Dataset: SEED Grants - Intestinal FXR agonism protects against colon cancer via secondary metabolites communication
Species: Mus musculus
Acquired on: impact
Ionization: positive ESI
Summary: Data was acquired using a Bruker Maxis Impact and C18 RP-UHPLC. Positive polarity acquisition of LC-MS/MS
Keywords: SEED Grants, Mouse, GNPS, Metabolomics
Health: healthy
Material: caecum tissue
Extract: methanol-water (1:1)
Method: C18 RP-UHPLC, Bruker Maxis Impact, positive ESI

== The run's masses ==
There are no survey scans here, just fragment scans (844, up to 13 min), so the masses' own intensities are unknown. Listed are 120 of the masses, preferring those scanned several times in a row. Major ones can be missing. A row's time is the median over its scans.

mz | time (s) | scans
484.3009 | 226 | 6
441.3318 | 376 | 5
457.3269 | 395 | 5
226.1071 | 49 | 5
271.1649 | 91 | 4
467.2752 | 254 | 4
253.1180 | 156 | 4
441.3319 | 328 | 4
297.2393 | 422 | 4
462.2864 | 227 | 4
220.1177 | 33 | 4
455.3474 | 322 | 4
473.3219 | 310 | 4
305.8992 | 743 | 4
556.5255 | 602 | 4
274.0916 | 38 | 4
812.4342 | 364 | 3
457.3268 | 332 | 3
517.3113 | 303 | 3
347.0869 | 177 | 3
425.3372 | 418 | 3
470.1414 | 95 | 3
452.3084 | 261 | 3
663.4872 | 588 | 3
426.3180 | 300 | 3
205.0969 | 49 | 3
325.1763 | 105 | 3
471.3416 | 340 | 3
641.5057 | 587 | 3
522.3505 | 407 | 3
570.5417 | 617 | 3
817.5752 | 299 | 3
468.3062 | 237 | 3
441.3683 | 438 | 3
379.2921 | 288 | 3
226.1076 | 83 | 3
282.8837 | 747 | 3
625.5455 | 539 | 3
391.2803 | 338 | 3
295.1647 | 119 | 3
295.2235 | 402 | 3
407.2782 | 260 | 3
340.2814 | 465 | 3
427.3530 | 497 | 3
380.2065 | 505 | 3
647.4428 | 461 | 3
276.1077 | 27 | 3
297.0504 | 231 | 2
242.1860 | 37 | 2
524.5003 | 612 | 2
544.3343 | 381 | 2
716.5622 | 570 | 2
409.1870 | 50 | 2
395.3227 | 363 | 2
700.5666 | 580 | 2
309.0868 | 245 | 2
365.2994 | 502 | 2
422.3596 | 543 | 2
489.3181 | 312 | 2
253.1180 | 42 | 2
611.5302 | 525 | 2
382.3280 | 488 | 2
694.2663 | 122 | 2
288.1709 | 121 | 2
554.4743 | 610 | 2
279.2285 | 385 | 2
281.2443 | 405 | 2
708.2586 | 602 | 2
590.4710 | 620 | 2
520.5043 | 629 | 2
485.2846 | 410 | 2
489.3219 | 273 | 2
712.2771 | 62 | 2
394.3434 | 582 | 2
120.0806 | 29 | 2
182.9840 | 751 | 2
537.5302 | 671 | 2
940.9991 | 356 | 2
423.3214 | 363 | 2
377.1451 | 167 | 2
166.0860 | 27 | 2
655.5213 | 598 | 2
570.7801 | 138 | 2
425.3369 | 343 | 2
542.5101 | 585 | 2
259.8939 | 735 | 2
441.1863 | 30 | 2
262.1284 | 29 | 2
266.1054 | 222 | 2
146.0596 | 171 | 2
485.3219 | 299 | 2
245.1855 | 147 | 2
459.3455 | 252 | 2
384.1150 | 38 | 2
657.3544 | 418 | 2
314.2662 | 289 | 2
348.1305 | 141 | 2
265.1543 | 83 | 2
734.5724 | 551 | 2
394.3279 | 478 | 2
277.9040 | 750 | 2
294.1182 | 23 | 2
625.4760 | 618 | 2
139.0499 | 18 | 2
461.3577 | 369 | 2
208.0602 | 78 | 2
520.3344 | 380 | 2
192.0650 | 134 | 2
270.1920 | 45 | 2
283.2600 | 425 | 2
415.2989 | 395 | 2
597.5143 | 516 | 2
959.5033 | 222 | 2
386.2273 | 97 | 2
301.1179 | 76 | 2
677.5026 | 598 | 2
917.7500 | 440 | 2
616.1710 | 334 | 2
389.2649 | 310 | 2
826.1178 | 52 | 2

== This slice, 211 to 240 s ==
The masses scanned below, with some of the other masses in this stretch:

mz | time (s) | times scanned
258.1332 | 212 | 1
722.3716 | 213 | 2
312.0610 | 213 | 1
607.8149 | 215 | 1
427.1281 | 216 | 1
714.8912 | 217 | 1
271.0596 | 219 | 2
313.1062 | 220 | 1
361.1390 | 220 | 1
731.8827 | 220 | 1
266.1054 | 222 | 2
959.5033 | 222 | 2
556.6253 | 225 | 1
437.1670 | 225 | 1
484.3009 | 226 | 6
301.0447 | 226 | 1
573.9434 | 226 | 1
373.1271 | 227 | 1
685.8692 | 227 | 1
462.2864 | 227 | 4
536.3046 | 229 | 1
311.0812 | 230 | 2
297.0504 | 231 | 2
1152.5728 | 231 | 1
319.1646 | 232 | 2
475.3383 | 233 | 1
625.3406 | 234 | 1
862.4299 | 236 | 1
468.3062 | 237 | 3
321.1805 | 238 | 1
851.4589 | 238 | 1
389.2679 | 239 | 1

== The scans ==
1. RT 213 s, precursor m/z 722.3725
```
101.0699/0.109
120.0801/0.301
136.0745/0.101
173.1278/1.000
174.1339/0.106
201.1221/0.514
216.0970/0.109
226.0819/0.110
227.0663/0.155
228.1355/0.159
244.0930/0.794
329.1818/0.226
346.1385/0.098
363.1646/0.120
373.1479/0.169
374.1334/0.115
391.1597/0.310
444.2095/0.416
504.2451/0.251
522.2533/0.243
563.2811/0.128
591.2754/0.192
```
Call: Ion C33H52N7O11+, likely [M+H]+ of C33H51N7O11; structure open. (p = 0.85).
Peak formulas, by exact mass:
101.0699 = C4H9N2O+
120.0801 = C8H10N+
136.0745 = C8H10NO+
173.1278 = C8H17N2O2+
201.1221 = C9H17N2O3+

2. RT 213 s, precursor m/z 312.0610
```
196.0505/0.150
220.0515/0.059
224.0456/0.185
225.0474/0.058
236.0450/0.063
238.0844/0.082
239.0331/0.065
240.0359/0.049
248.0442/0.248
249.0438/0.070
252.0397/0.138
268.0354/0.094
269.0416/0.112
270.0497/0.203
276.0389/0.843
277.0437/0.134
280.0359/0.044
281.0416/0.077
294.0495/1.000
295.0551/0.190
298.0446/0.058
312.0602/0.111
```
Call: Best ion formula, uncertain: C15H10N3O5+. (p = 0.52).
Peak formulas, by exact mass:
196.0505 = C11H6N3O+
270.0497 = C13H8N3O4+ (C2H2O lost)
294.0495 = C15H8N3O4+ (H2O lost)
298.0446 = C14H8N3O5+ (CH2 lost)
312.0602 = C15H10N3O5+ (precursor)

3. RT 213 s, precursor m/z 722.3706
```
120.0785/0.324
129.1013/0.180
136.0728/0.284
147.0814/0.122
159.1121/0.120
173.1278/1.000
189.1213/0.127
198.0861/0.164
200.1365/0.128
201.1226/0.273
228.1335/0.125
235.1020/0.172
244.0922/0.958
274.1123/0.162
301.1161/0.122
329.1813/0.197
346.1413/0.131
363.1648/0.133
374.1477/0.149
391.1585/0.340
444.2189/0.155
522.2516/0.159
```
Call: Ion C33H52N7O11+, likely [M+H]+ of C33H51N7O11; structure open. This scan alone may not settle the call. (p = 0.88).
Peak formulas, by exact mass:
120.0785 = C8H10N+
129.1013 = C6H13N2O+
147.0814 = C10H11O+
159.1121 = C7H15N2O2+
173.1278 = C8H17N2O2+
198.0861 = C8H12N3O3+
201.1226 = C9H17N2O3+
228.1335 = C10H18N3O3+
235.1020 = C7H15N4O5+

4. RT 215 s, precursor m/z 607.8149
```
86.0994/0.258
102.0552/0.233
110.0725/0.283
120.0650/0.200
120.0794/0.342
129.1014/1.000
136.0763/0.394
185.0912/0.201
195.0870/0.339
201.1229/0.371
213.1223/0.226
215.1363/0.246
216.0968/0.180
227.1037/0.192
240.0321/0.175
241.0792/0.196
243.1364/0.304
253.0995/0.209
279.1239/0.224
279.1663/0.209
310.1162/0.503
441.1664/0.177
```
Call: Small ions: 102.0552 C4H8NO2+.

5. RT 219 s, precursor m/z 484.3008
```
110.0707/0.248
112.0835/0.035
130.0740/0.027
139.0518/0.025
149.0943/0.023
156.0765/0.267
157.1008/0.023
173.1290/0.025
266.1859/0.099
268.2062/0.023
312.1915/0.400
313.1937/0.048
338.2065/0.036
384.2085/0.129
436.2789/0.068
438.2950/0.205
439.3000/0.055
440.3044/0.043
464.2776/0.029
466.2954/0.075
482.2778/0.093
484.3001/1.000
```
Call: Neutral losses: H2O to 466.2954, CH2O2 to 438.2950.

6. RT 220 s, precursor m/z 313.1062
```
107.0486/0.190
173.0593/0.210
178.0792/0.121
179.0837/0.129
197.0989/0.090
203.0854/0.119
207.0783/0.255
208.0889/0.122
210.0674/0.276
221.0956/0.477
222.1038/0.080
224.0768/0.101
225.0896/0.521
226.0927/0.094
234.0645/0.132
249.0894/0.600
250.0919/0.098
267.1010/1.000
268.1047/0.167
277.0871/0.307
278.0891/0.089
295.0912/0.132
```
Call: Ion C18H17O5+, likely [M+H]+ of C18H16O5; structure open. (p = 0.87).
Peak formulas, by exact mass:
107.0486 = C7H7O+
173.0593 = C11H9O2+
179.0837 = C14H11+
203.0854 = C16H11+
207.0783 = C15H11O+
221.0956 = C16H13O+ (C2H4O4 lost)
225.0896 = C15H13O2+ (C3H4O3 lost)
249.0894 = C17H13O2+ (CH2O2 + H2O lost)
267.1010 = C17H15O3+ (CH2O2 lost)
277.0871 = C18H13O3+ (2 H2O lost)

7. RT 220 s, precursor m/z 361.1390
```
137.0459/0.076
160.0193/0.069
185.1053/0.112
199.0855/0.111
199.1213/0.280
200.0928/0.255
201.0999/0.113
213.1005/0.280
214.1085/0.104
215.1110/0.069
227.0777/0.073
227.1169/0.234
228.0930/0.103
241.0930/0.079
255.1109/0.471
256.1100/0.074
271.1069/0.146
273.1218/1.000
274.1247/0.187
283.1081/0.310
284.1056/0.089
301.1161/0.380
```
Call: Ion C18H21N2O6+, likely [M+H]+ of C18H20N2O6; structure open. (p = 0.84).
Peak formulas, by exact mass:
185.1053 = C12H13N2+
199.0855 = C12H11N2O+
199.1213 = C13H15N2+
201.0999 = C12H13N2O+
213.1005 = C13H13N2O+
227.1169 = C14H15N2O+
255.1109 = C15H15N2O2+
271.1069 = C15H15N2O3+ (C3H6O3 lost)
273.1218 = C15H17N2O3+ (C3H4O3 lost)
283.1081 = C16H15N2O3+ (C2H6O3 lost)
301.1161 = C16H17N2O4+ (C2H4O2 lost)

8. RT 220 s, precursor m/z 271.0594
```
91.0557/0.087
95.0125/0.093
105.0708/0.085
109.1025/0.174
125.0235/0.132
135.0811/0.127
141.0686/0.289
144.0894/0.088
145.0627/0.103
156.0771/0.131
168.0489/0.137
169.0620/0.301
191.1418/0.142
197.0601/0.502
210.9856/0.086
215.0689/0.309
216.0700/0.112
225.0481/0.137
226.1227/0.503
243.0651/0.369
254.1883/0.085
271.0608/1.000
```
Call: Neutral losses: CO to 243.0651, C2H2O3 to 197.0601.

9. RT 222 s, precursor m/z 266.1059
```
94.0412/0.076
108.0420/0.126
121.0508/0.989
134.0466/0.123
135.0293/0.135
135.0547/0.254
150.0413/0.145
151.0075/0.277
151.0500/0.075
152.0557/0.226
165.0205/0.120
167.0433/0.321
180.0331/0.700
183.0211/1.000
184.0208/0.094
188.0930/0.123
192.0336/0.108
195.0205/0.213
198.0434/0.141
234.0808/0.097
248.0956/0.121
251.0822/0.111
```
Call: Ion C11H16N5OS+, likely [M+H]+ of C11H15N5OS; structure open. (p = 0.87). Likely class: Imidazopyrimidines.
Peak formulas, by exact mass:
121.0508 = C5H5N4+
134.0466 = C5H4N5+
135.0293 = C5H3N4O+
135.0547 = C7H7N2O+
150.0413 = C5H4N5O+
151.0075 = C5H3N4S+
152.0557 = C5H6N5O+
165.0205 = C6H5N4S+
180.0331 = C6H6N5S+ (C5H10O lost)
188.0930 = C9H10N5+ (C2H6OS lost)
192.0336 = C7H6N5S+ (C4H10O lost)
198.0434 = C6H8N5OS+ (C5H8 lost)
234.0808 = C10H12N5S+ (CH4O lost)
248.0956 = C11H14N5S+ (H2O lost)
Chance of each structure for C11H15N5OS [M+H]+:
CC(C)=CCNc1nc(S(C)=O)nc2nc[nH]c12 (in silico): 20%
none of these: 80%

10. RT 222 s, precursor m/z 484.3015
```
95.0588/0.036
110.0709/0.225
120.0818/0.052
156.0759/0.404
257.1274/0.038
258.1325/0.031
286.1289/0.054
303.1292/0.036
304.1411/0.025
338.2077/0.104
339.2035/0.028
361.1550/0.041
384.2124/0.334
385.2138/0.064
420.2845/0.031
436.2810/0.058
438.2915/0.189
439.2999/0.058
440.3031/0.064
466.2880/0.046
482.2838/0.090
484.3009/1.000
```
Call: Formula candidates: C24H42N3O7+, score 0.09.

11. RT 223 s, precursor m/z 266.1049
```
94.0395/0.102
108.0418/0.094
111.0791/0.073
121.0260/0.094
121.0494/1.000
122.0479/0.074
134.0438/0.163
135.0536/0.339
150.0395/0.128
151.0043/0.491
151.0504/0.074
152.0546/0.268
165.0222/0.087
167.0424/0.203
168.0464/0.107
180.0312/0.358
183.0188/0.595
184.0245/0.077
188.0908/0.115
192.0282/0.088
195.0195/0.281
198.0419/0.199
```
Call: Ion C11H16N5OS+, likely [M+H]+ of C11H15N5OS; structure open. (p = 0.86). Likely class: Imidazopyrimidines.
Peak formulas, by exact mass:
94.0395 = C4H4N3+
111.0791 = C7H11O+
121.0494 = C5H5N4+
134.0438 = C5H4N5+
135.0536 = C7H7N2O+
150.0395 = C5H4N5O+
152.0546 = C5H6N5O+
165.0222 = C6H5N4S+
168.0464 = C8H10NOS+ (C3H6N4 lost)
180.0312 = C6H6N5S+ (C5H10O lost)
188.0908 = C9H10N5+ (C2H6OS lost)
198.0419 = C6H8N5OS+ (C5H8 lost)
Chance of each structure for C11H15N5OS [M+H]+:
CC(C)=CCNc1nc(S(C)=O)nc2nc[nH]c12 (in silico): 20%
none of these: 80%

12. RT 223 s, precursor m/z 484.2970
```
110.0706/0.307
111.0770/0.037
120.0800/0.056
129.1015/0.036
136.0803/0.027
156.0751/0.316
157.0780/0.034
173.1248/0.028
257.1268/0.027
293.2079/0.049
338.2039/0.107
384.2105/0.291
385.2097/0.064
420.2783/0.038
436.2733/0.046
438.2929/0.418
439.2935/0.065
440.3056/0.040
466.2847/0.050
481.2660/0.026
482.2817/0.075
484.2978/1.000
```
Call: Formula candidates: C28H42N3O2S+, score 0.17. Neutral losses: H2O to 466.2847, CH2O2 to 438.2929.

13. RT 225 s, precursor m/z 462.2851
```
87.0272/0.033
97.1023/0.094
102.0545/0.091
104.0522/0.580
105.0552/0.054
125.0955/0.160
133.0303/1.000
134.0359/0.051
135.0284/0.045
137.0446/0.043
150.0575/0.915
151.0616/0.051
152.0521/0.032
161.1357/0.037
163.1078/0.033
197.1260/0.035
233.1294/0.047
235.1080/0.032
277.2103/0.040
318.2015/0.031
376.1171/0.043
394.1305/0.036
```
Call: Best ion formula, uncertain: C23H44NO6S+. (p = 0.52).
Peak formulas, by exact mass:
97.1023 = C7H13+
102.0545 = C4H8NO2+
104.0522 = C4H10NS+
125.0955 = C8H13O+
133.0303 = C5H9O2S+
135.0284 = C4H7O5+
137.0446 = C4H9O5+
150.0575 = C5H12NO2S+
233.1294 = C18H17+

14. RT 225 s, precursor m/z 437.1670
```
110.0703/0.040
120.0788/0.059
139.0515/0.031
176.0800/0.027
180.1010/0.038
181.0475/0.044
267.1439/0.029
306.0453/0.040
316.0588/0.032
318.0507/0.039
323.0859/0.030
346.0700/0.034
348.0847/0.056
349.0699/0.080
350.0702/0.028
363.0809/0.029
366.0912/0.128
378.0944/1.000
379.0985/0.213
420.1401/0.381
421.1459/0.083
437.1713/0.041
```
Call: Formula candidates: C16H29N4O8S+, score 0.33. Neutral losses: NH3 to 420.1401, C3H9N to 378.0944.

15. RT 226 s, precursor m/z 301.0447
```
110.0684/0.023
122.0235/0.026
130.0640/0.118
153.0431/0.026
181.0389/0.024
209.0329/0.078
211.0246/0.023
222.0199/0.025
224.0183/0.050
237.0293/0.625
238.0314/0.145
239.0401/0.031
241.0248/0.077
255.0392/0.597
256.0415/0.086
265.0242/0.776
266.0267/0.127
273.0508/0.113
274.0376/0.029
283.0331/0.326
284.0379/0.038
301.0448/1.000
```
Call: Ion C14H9N2O6+, likely [M+H]+ of C14H8N2O6; structure open. (p = 0.98).
Peak formulas, by exact mass:
224.0183 = C9H6NO6+ (C5H3N lost)
255.0392 = C13H7N2O4+ (CH2O2 lost)
273.0508 = C13H9N2O5+ (CO lost)
301.0448 = C14H9N2O6+ (precursor)

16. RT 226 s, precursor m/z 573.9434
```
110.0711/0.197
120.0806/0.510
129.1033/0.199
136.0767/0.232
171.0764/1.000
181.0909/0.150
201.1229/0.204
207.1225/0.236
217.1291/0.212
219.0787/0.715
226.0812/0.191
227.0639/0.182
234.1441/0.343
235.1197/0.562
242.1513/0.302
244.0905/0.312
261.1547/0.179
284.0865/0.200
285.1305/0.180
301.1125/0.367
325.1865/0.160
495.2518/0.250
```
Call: Small ions: 129.1033 C6H13N2O+.

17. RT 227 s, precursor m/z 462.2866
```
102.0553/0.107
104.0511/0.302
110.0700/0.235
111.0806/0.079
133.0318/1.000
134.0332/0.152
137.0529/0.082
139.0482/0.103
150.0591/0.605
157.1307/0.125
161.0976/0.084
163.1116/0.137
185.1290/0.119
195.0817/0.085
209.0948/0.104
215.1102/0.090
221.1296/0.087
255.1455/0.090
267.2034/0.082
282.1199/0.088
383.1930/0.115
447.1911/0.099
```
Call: Best ion formula, uncertain: C23H44NO6S+. This scan alone may not settle the call. (p = 0.77).
Peak formulas, by exact mass:
102.0553 = C4H8NO2+
104.0511 = C4H10NS+
111.0806 = C7H11O+
133.0318 = C5H9O2S+
150.0591 = C5H12NO2S+
161.0976 = C8H17OS+
163.1116 = C11H15O+
209.0948 = C15H13O+
215.1102 = C11H19O2S+
221.1296 = C17H17+

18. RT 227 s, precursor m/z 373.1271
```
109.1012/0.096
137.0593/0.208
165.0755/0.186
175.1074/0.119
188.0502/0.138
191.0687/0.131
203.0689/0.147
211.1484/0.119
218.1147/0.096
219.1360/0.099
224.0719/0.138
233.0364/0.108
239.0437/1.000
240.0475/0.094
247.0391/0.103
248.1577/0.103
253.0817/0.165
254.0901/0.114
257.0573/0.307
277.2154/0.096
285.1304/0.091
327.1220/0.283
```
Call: The ion is C20H21O7+. This scan alone may not settle the call.

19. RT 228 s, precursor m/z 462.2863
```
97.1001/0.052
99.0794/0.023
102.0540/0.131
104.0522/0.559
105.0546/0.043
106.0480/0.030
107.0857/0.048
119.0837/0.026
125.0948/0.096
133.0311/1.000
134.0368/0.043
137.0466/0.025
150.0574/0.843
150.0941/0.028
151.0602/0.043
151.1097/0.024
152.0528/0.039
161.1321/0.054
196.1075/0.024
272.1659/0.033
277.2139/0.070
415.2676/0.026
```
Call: Best ion formula, uncertain: C23H44NO6S+. (p = 0.52).
Peak formulas, by exact mass:
97.1001 = C7H13+
102.0540 = C4H8NO2+
104.0522 = C4H10NS+
107.0857 = C8H11+
125.0948 = C8H13O+
133.0311 = C5H9O2S+
150.0574 = C5H12NO2S+
161.1321 = C12H17+
277.2139 = C18H29O2+

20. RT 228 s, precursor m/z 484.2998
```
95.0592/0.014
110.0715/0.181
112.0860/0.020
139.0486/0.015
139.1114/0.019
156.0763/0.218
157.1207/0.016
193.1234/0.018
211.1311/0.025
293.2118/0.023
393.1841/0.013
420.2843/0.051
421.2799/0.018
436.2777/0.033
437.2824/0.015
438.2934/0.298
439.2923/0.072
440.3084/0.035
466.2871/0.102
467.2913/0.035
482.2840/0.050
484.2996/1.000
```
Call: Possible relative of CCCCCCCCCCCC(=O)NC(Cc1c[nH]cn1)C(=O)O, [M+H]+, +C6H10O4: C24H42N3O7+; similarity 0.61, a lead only. Formula candidates: C24H42N3O7+, score 0.42. Neutral losses: H2O to 466.2871, CO2 to 440.3084, CH2O2 to 438.2934, CH2O2 + H2O to 420.2843.

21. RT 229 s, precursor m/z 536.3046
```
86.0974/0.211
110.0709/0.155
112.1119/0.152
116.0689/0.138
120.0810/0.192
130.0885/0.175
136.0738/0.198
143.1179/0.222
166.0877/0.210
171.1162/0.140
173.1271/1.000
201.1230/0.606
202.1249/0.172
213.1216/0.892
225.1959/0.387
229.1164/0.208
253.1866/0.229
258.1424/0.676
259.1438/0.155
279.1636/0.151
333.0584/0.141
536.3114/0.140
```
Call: Small ions: 116.0689 C5H10NO2+, 112.1119 C7H14N+, 86.0974 C5H12N+. Commonly read as 86.0974 (leucine or isoleucine immonium), though other structures fit.

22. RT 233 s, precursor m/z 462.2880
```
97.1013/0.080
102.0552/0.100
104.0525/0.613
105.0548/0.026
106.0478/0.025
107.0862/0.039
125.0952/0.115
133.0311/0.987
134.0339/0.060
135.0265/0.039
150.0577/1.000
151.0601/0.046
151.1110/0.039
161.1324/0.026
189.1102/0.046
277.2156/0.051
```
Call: Best ion formula, uncertain: C23H44NO6S+. (p = 0.52).
Peak formulas, by exact mass:
97.1013 = C7H13+
102.0552 = C4H8NO2+
104.0525 = C4H10NS+
125.0952 = C8H13O+
133.0311 = C5H9O2S+
150.0577 = C5H12NO2S+
189.1102 = C9H17O4+

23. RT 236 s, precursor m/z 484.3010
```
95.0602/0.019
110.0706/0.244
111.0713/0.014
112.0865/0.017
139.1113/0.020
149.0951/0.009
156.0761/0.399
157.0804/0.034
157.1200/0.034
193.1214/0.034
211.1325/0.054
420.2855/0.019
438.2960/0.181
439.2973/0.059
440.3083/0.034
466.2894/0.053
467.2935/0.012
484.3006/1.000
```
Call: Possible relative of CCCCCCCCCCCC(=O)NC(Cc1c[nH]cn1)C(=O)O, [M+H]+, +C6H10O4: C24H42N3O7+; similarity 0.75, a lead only. Formula candidates: C24H42N3O7+, score 0.32. Neutral losses: H2O to 466.2894, CH2O2 to 438.2960.

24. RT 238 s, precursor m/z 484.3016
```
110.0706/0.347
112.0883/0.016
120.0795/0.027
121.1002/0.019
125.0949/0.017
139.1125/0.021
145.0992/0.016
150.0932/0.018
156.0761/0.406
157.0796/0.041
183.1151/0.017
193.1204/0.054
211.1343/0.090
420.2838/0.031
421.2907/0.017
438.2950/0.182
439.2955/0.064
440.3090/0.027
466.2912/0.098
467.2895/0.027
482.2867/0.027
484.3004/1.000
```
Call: Formula candidates: C24H42N3O7+, score 0.26. Neutral losses: H2O to 466.2912, CH2O2 to 438.2950.

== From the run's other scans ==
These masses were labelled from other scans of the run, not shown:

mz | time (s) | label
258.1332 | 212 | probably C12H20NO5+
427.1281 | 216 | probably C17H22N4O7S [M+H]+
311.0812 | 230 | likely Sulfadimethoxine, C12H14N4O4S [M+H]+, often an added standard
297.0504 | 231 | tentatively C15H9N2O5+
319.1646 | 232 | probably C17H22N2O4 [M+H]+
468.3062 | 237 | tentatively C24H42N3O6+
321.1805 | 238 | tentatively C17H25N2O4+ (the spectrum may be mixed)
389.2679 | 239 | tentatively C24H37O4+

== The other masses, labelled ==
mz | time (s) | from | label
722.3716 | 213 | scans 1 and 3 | probably C33H51N7O11 [M+H]+
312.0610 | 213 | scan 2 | tentatively C15H10N3O5+
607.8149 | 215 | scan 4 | not assigned
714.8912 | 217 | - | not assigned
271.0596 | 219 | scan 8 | not assigned
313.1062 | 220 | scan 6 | probably C18H16O5 [M+H]+
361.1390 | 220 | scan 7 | probably C18H20N2O6 [M+H]+
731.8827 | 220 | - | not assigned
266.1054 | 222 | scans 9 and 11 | probably C11H15N5OS [M+H]+
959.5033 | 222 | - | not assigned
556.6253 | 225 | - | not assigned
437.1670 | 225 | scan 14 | not assigned
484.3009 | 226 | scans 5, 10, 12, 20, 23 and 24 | not assigned
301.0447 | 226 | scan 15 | probably C14H8N2O6 [M+H]+
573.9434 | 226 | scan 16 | not assigned
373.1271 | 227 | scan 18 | probably C20H21O7+
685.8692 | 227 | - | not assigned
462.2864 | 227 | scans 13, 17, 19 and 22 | tentatively C23H44NO6S+
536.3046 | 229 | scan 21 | not assigned
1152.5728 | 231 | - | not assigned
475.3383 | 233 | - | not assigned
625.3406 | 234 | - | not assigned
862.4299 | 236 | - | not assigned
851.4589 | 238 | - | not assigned